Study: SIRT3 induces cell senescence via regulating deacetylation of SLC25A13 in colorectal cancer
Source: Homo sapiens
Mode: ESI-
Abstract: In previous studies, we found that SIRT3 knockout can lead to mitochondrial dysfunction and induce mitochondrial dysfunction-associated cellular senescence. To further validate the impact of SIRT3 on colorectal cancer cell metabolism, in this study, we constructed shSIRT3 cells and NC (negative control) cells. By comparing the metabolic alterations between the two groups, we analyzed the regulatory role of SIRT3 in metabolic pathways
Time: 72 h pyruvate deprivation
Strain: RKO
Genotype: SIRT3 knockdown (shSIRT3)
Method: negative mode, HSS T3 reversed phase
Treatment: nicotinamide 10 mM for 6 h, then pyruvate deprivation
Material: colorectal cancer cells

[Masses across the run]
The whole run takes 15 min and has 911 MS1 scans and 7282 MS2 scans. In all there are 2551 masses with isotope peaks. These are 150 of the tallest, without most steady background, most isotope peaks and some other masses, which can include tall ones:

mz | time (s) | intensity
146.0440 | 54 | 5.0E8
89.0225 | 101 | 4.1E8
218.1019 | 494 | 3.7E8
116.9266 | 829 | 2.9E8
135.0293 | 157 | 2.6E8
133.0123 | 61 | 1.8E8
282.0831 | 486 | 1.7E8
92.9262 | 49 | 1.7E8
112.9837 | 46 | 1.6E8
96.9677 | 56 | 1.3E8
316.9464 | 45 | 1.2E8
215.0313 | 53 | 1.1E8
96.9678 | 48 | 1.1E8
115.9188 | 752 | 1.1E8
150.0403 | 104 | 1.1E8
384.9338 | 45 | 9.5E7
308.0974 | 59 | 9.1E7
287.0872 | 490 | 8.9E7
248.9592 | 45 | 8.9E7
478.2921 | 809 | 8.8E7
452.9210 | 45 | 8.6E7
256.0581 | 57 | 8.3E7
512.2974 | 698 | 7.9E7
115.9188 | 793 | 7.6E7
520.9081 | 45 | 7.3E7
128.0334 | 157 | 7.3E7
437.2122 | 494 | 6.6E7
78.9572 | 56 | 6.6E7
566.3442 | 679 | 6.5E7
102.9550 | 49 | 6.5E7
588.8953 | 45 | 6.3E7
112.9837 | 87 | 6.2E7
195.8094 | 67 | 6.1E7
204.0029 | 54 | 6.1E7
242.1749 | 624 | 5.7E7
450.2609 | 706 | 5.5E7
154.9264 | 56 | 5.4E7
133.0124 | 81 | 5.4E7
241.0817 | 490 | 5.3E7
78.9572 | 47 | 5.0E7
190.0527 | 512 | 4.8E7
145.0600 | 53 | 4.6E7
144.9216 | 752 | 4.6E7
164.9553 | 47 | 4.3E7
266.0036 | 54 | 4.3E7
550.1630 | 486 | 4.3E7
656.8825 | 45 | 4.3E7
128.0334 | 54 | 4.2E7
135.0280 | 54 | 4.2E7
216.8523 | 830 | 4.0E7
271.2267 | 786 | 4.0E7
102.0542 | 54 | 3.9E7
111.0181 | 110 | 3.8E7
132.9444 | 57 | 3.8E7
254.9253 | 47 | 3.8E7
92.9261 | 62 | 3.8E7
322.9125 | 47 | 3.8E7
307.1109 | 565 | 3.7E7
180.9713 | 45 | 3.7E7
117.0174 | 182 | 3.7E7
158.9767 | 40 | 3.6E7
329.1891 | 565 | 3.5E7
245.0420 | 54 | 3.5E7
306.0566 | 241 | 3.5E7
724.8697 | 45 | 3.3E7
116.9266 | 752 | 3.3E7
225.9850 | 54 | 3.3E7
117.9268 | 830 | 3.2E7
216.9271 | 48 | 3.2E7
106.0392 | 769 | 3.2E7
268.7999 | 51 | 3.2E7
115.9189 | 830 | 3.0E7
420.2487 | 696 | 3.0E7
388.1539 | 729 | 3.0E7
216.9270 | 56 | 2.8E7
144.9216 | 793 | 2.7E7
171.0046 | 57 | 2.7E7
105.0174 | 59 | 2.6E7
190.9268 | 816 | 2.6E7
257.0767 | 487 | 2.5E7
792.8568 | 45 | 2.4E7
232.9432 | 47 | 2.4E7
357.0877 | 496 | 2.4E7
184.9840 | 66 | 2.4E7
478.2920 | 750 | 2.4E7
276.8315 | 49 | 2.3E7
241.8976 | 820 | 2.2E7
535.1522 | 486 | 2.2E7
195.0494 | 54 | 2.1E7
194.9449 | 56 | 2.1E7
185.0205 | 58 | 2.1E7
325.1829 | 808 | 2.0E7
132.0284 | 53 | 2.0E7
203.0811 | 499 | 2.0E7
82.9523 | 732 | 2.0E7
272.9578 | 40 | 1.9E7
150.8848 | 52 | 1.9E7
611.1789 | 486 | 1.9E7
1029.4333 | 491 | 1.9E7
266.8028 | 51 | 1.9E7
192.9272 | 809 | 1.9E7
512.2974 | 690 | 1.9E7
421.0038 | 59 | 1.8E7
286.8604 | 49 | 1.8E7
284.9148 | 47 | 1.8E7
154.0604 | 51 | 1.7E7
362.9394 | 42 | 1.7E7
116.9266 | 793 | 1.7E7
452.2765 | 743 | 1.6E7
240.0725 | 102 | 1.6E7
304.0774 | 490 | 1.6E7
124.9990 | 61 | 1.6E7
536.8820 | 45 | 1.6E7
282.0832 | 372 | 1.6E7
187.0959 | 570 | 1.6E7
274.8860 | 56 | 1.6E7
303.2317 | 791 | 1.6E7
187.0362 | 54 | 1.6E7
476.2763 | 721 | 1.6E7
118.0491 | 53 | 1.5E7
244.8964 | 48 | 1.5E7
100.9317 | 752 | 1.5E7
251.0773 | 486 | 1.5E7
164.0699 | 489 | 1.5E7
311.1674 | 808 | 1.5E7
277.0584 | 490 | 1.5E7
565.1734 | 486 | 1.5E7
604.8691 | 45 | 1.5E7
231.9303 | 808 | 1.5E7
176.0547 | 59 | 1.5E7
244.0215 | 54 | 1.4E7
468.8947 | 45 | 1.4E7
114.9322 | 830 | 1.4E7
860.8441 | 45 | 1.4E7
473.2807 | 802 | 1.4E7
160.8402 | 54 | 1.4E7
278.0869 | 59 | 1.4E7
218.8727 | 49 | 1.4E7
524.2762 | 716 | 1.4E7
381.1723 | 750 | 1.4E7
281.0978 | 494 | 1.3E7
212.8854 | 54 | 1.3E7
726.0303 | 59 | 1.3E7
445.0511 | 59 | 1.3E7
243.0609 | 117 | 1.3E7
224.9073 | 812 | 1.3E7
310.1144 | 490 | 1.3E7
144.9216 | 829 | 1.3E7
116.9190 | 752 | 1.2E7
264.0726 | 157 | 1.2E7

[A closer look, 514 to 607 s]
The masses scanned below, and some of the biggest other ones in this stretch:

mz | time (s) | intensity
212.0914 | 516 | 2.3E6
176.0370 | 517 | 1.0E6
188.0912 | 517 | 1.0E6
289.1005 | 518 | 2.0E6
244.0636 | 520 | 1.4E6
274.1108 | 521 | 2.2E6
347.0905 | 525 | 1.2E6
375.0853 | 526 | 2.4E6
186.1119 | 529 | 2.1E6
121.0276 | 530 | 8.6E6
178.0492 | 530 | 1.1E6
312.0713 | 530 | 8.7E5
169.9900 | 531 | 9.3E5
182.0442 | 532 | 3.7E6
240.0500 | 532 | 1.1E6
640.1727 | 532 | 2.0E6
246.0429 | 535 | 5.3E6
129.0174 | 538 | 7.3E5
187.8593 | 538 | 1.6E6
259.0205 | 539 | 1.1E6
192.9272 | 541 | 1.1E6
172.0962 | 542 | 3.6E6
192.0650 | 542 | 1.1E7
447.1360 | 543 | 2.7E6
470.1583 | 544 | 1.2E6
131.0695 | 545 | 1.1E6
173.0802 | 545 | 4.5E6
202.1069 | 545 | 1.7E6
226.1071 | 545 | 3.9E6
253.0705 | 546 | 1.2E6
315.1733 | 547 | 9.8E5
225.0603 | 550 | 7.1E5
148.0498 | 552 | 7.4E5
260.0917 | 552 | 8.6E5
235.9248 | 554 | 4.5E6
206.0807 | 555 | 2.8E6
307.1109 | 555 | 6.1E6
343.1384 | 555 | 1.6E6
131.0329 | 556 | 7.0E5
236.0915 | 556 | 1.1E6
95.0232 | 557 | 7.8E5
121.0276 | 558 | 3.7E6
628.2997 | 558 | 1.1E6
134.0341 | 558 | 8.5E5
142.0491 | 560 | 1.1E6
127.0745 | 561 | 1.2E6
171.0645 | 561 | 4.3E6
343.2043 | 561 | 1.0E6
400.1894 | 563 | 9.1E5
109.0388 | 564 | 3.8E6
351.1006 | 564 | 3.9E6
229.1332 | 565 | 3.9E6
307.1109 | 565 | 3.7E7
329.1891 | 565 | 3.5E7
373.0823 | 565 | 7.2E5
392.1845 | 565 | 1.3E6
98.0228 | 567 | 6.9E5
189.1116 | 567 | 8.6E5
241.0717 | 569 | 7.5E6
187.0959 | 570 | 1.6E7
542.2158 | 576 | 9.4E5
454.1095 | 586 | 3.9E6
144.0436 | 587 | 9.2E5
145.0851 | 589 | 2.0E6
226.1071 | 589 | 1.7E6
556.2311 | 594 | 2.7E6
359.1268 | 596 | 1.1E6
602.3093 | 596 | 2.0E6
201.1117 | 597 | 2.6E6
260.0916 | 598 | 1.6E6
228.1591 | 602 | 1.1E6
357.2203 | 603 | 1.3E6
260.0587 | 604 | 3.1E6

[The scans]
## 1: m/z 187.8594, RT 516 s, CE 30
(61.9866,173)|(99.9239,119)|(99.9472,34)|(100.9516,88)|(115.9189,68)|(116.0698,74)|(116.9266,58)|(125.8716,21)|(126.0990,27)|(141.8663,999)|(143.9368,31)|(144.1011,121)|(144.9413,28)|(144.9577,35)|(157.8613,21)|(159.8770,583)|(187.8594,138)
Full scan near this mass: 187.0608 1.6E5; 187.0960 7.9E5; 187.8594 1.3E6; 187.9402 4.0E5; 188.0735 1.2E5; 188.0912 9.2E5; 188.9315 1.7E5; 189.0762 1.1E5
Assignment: Likely inorganic or metal-containing ion. (p = 0.80) The spectrum may be mixed.

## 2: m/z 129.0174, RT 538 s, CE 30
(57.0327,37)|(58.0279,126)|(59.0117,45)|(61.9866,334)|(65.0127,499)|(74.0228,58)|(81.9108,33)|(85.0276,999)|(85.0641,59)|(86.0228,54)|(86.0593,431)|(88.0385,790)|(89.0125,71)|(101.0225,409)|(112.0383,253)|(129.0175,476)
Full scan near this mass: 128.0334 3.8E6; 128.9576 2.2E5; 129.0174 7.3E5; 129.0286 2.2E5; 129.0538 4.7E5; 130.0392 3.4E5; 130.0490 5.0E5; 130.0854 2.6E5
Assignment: Neutral losses: CO to 101.0225, CO2 to 85.0276. The spectrum may be mixed.

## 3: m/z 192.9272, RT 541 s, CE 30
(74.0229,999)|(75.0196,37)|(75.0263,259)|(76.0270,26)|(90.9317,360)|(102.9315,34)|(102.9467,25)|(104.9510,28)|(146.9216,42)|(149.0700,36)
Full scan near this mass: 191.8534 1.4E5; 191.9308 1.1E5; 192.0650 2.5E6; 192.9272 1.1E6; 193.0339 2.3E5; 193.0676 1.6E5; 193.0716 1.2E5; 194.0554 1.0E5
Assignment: Likely inorganic or metal-containing ion. A better scan would help confirm this. (p = 0.78)

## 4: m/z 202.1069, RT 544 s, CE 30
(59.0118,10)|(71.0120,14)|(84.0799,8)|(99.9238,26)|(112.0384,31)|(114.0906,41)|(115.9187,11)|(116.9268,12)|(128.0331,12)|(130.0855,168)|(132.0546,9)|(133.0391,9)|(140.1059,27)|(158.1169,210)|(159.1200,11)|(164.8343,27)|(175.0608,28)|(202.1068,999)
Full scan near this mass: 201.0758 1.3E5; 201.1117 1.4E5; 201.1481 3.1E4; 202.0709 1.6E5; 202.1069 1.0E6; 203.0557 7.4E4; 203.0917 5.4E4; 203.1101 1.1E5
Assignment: Ion C9H16NO4-, likely [M-H]- of C9H17NO4; structure open.

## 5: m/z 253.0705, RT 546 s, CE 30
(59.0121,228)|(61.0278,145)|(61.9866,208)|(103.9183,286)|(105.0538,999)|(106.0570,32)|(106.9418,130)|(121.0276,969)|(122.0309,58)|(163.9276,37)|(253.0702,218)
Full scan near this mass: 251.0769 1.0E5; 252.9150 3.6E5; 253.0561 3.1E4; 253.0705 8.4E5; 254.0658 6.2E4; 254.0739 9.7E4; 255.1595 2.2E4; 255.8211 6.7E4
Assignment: The ion is C12H13O6-. Much of the strong signal is not assigned to this ion.

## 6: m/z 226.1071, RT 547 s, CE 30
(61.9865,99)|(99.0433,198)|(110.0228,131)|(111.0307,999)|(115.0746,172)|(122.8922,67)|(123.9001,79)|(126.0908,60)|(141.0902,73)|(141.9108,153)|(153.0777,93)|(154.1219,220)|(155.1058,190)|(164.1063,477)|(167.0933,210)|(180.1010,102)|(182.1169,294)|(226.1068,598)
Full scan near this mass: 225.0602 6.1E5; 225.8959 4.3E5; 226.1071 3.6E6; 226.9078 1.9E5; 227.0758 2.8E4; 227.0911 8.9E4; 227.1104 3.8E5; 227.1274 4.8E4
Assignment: Neutral losses: CO2 to 182.1169, CH2O2 to 180.1010.

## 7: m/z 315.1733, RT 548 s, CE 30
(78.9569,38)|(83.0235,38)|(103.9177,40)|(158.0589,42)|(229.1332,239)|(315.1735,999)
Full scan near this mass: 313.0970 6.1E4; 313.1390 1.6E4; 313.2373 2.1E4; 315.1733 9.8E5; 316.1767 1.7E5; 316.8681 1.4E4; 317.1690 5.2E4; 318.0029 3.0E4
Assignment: Ranked ion formulas (unconfirmed): C15H27N2O3S- 0.10.

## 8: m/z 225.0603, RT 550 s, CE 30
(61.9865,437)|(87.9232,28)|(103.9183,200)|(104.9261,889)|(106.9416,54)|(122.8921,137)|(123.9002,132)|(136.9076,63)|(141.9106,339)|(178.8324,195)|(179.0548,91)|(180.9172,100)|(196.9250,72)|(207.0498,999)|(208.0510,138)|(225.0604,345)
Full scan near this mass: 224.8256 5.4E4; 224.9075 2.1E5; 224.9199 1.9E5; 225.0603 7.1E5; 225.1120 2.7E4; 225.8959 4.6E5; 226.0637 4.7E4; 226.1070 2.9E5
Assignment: Likely inorganic or metal-containing ion. A better scan would help confirm this. (p = 0.78)

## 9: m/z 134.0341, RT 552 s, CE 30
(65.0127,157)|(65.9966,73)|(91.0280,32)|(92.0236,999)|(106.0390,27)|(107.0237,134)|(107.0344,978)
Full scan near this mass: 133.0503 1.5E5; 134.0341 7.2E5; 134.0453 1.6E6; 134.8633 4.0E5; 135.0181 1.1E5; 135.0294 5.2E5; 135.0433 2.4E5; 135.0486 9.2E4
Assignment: Neutral losses: C2H2O to 92.0236. The spectrum may be mixed.

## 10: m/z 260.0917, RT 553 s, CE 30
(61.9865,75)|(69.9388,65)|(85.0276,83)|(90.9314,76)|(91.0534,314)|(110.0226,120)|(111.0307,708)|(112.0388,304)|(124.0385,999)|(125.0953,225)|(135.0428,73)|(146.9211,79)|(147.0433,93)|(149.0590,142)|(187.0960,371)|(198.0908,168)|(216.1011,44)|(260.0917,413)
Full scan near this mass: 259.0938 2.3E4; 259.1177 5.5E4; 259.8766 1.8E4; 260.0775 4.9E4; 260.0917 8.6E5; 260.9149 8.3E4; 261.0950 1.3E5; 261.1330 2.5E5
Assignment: Best ion formula, uncertain: C14H14NO4-. Much of the strong signal is not assigned to this ion.

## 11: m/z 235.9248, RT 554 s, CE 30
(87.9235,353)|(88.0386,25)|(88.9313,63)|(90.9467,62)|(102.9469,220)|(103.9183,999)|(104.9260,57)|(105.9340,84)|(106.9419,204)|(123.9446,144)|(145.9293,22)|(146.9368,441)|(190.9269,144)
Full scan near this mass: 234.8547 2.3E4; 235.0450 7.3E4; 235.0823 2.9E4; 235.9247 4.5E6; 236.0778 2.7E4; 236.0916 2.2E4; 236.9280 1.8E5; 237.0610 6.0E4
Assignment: Likely inorganic or metal-containing ion. (p = 0.80)

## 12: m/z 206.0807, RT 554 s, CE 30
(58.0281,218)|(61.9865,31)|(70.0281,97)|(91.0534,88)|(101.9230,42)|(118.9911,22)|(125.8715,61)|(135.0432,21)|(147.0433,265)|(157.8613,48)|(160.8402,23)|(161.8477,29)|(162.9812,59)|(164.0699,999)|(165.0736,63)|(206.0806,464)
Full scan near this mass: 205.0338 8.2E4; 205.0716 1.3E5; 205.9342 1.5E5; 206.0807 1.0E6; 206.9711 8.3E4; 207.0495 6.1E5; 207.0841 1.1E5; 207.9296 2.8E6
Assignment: The ion is C11H12NO3-. (p = 0.91). Class: Carboxylic acids and derivatives. A better scan would help confirm this.
Peak assignments:
  147.0433: C9H7O2- (loss of C2H5NO)
  164.0699: C9H10NO2- (loss of C2H2O)
  206.0806: C11H12NO3- (precursor)

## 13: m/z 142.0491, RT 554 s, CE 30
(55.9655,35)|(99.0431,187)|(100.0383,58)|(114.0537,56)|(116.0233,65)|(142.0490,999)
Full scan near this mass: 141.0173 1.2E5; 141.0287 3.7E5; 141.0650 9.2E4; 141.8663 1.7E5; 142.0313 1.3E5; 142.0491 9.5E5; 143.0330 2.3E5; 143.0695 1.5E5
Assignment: Neutral losses: CO to 114.0537, C2H2O to 100.0383, HNCO to 99.0431.

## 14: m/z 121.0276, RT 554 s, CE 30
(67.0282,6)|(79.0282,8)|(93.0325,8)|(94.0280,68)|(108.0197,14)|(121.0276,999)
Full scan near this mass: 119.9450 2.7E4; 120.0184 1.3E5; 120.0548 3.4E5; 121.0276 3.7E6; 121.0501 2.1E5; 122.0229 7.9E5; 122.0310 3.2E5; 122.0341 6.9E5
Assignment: Neutral losses: CO to 93.0325.

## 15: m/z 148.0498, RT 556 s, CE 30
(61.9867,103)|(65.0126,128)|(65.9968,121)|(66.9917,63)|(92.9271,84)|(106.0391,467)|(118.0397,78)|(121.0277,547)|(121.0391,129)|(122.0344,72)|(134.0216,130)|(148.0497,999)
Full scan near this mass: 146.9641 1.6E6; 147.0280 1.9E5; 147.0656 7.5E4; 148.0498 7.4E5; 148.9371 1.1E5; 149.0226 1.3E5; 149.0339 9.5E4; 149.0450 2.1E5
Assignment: Neutral losses: HCN to 121.0391, CH2O to 118.0397, C2H2O to 106.0391.

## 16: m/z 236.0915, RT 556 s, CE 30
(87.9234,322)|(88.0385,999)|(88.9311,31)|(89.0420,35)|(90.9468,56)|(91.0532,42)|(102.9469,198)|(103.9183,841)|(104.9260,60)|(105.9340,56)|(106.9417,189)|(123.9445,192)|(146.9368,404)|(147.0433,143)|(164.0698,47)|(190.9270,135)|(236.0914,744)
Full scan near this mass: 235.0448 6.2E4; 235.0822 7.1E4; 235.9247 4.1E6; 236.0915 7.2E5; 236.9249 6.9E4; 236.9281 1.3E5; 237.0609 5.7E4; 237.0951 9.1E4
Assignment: Best ion formula, uncertain: C12H14NO4-. Much of the strong signal is not assigned to this ion. The spectrum may be mixed.

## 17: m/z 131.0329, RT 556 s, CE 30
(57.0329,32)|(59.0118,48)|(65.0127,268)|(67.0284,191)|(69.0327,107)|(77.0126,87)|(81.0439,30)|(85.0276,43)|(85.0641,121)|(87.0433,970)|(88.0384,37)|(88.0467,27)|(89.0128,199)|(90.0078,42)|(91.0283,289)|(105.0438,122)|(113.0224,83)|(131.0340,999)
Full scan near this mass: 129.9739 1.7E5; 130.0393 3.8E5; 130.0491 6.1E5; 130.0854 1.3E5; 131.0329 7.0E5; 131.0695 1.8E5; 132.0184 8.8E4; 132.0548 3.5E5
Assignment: The ion is C5H7O4-.

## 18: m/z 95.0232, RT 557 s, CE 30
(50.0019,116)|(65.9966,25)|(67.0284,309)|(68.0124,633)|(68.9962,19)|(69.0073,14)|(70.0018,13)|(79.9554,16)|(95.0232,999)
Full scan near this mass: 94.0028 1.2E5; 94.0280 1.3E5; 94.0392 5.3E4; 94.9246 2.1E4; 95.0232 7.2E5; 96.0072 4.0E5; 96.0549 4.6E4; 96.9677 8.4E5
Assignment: Neutral losses: HCN to 68.0124, CO to 67.0284, CH3NO to 50.0019.

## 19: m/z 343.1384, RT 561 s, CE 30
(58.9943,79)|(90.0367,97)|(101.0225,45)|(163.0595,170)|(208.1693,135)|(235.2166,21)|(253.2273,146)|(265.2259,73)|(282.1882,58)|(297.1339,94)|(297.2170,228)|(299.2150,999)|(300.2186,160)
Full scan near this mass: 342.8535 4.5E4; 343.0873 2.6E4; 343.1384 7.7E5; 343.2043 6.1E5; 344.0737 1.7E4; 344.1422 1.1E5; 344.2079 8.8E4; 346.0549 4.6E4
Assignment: The ion is C16H23O8-. Much of the strong signal is not assigned to this ion.

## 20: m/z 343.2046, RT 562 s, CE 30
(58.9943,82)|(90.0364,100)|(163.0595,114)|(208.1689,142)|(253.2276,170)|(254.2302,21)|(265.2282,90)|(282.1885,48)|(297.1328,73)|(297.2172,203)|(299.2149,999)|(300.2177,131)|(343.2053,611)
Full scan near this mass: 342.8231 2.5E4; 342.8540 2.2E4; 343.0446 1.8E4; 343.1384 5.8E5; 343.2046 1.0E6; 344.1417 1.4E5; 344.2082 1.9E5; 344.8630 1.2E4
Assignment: Ion C17H31N2O3S-, likely [M-H]- of C17H32N2O3S; structure open. (p = 0.90).
Peak assignments:
  208.1689: C13H22NO-
  253.2276: C15H29N2O- (loss of C2H2O2S)
  282.1885: C16H28NOS- (loss of CH3NO2)
  297.2172: C16H29N2O3- (loss of CH2S)
  299.2149: C16H31N2OS- (loss of CO2)
  343.2053: C17H31N2O3S- (precursor)

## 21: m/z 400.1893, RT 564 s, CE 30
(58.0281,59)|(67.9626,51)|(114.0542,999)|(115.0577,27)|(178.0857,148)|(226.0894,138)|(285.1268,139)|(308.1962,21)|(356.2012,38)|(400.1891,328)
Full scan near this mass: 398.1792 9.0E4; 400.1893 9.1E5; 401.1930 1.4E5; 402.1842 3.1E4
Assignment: Ion C18H30N3O5S-, likely [M-H]- of C18H31N3O5S; structure open.

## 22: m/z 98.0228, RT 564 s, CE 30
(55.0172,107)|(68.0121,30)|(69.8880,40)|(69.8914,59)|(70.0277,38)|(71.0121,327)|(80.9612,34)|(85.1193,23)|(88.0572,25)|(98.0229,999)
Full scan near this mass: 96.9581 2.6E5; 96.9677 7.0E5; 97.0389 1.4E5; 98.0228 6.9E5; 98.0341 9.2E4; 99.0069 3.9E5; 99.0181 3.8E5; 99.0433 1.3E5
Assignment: Neutral losses: HCN to 71.0121, CO to 70.0277, HNCO to 55.0172.

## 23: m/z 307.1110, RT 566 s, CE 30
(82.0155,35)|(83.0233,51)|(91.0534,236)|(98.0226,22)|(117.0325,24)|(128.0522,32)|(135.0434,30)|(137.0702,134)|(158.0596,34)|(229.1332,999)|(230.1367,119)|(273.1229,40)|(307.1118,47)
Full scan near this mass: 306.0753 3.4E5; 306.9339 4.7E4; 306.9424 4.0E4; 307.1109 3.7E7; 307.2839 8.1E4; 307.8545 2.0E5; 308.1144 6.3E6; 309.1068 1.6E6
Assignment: Likely benzylpenilloic acid, CC1(C)SC(CNC(=O)Cc2ccccc2)NC1C(=O)O (C15H20N2O3S, [M-H]-). A better scan would help confirm this. (p = 0.73).
Peak assignments:
  137.0702: C7H9N2O-
  229.1332: C14H17N2O- (loss of CH2O2S)
  307.1118: C15H19N2O3S- (precursor)
Candidates for C15H20N2O3S [M-H]-, with the chance of each:
  benzylpenilloic acid, CC1(C)SC(CNC(=O)Cc2ccccc2)NC1C(=O)O 73%
  other 27%

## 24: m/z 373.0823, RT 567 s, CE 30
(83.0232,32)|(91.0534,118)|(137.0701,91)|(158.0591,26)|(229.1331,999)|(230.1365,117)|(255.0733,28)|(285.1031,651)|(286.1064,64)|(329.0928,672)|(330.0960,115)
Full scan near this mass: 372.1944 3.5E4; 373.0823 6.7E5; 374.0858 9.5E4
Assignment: Tentatively Benzylpenicilloic acid, CC1(C)SC(C(NC(=O)Cc2ccccc2)C(=O)O)NC1C(=O)O (C16H20N2O5S, [M+Na-2H]-). (p = 0.64). Class: Carboxylic acids and derivatives. Another ion of the same compound would help confirm this.
Peak assignments:
  229.1331: C14H17N2O-
  285.1031: C14H18N2NaOS- (loss of C2O4)
  329.0928: C15H18N2NaO3S- (loss of CO2)

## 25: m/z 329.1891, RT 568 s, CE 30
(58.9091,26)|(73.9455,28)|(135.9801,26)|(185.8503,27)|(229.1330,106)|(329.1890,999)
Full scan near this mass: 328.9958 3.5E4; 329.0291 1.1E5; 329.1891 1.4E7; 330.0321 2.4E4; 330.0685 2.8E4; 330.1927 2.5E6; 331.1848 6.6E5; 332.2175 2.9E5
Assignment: Ranked ion formulas (unconfirmed): C16H29N2O3S- 0.24.

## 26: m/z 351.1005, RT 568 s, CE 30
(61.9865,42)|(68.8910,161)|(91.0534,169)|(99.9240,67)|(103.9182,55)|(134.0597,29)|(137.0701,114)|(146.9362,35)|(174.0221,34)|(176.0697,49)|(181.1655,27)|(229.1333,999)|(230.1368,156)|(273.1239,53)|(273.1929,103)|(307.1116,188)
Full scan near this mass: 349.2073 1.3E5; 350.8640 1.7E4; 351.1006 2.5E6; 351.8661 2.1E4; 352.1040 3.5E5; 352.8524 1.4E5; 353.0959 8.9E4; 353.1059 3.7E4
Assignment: Elutes with scan 24, and the two masses fit one molecule, C16H20N2O5S, as [M+Na-2H]- there and [M-H]- here. Tentatively Benzylpenicilloic acid, CC1(C)SC(C(NC(=O)Cc2ccccc2)C(=O)O)NC1C(=O)O (C16H20N2O5S, [M-H]-). (p = 0.69). Class: Carboxylic acids and derivatives.
Peak assignments:
  176.0697: C10H10NO2-
  229.1333: C14H17N2O-
Candidates for C16H20N2O5S [M-H]-, with the chance of each:
  Benzylpenicilloic acid, CC1(C)SC(C(NC(=O)Cc2ccccc2)C(=O)O)NC1C(=O)O 69%
  CC1(C)C(C(=O)O)N2C(=O)C(NC(=O)Cc3ccccc3)C2[SH]1O 8%
  other 23%

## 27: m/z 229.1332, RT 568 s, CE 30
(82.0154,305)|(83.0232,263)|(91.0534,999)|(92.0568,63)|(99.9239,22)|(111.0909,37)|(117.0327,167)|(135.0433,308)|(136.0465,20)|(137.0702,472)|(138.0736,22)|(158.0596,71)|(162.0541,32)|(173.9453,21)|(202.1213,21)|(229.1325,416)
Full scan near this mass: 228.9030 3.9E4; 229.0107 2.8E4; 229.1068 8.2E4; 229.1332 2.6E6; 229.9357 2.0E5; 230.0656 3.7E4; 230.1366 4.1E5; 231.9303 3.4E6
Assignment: Elutes with scan 23, whose fragments include this mass, so it may be a piece broken off in the ion source. From this scan alone: The ion is C14H17N2O-. A better scan would help confirm this. Much of the strong signal is not assigned to this ion.

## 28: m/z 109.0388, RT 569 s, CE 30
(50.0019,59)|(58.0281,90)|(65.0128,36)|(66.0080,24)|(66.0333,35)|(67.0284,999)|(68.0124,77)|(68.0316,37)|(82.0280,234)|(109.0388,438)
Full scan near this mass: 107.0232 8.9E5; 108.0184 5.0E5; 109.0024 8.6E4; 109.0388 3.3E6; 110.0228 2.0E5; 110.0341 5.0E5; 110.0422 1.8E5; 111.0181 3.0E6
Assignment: Neutral losses: HCN to 82.0280, C2H2O to 67.0284.

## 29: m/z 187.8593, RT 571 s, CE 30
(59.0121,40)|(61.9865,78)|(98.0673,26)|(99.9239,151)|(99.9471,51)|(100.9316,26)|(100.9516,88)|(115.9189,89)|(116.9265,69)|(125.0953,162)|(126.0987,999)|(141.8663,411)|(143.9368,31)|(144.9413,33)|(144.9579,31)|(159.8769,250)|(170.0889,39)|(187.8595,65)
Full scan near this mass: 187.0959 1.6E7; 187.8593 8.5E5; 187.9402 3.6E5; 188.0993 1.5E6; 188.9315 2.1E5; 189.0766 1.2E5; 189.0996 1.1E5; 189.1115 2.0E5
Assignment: Likely inorganic or metal-containing ion. (p = 0.80) The spectrum may be mixed.

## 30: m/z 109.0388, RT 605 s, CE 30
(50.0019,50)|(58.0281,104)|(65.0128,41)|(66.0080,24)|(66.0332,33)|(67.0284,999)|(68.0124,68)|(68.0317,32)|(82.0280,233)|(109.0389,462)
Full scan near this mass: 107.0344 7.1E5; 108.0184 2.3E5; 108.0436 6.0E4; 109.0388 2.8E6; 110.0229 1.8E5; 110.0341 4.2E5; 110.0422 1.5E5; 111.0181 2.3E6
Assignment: Neutral losses: HCN to 82.0280, C2H2O to 67.0284.

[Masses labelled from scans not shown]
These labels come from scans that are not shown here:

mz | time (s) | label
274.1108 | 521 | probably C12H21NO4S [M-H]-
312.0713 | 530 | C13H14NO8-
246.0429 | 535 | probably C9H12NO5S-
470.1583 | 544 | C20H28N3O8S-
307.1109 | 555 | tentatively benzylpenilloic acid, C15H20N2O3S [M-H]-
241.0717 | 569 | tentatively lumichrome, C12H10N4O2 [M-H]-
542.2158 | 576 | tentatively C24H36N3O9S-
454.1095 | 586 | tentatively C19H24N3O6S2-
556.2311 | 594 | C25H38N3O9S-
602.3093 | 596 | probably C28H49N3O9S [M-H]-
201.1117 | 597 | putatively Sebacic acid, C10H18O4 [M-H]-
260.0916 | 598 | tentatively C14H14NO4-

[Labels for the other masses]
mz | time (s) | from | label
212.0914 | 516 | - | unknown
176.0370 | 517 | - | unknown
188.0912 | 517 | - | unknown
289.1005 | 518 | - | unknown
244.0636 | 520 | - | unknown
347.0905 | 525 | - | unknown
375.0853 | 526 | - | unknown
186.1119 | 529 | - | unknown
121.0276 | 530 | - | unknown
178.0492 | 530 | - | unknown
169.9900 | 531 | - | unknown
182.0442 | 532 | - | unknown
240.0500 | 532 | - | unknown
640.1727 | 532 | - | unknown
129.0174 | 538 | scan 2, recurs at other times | unknown (perhaps background, or a peak's tail)
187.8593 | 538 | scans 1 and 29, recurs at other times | probably an inorganic or metal-containing ion (perhaps background, or a peak's tail)
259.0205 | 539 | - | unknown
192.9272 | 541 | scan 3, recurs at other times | probably an inorganic or metal-containing ion (perhaps background, or a peak's tail)
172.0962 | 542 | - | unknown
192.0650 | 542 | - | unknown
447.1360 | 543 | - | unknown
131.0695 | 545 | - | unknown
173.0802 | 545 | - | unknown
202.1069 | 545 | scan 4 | probably C9H17NO4 [M-H]-
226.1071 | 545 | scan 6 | unknown
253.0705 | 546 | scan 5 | probably C12H13O6- (the spectrum may be mixed)
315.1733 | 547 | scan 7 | unknown
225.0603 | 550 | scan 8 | probably an inorganic or metal-containing ion
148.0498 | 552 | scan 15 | unknown
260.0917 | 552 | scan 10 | tentatively C14H14NO4- (the spectrum may be mixed)
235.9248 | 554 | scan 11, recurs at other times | probably an inorganic or metal-containing ion (perhaps background, or a peak's tail)
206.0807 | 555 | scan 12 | probably C11H12NO3-
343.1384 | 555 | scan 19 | probably C16H23O8- (the spectrum may be mixed)
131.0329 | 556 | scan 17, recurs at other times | probably C5H7O4- (perhaps background, or a peak's tail)
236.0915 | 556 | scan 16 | tentatively C12H14NO4- (the spectrum may be mixed)
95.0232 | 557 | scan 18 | unknown
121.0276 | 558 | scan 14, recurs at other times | unknown (perhaps background, or a peak's tail)
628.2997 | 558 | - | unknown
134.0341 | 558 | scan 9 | unknown
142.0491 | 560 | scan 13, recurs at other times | unknown (perhaps background, or a peak's tail)
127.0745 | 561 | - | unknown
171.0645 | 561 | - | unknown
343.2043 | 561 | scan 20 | probably C17H32N2O3S [M-H]-
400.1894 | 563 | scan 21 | probably C18H31N3O5S [M-H]-
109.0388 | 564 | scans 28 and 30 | unknown
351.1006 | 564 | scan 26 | tentatively Benzylpenicilloic acid, C16H20N2O5S [M-H]-
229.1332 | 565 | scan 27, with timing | C14H17N2O-, probably an in-source fragment of the molecule that gives 307.1109 (likely benzylpenilloic acid)
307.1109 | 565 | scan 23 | likely benzylpenilloic acid, C15H20N2O3S [M-H]-
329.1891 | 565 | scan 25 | unknown
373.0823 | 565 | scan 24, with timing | probably [M+Na-2H]- of the molecule that gives 351.1006 (tentatively Benzylpenicilloic acid)
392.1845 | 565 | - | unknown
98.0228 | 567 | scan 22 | unknown
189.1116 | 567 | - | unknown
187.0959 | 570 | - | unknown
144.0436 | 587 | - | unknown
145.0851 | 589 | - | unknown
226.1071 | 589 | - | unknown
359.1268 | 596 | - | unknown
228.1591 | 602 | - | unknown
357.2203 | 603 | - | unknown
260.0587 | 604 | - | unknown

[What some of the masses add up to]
- At 564 s, 2 masses probably come from one molecule, tentatively Benzylpenicilloic acid (C16H20N2O5S): 351.1006 [M-H]- and 373.0823 [M+Na-2H]-.
- At 565 s, 2 masses probably come from one molecule, likely benzylpenilloic acid (C15H20N2O3S): 307.1109 [M-H]- and 229.1332 fragment.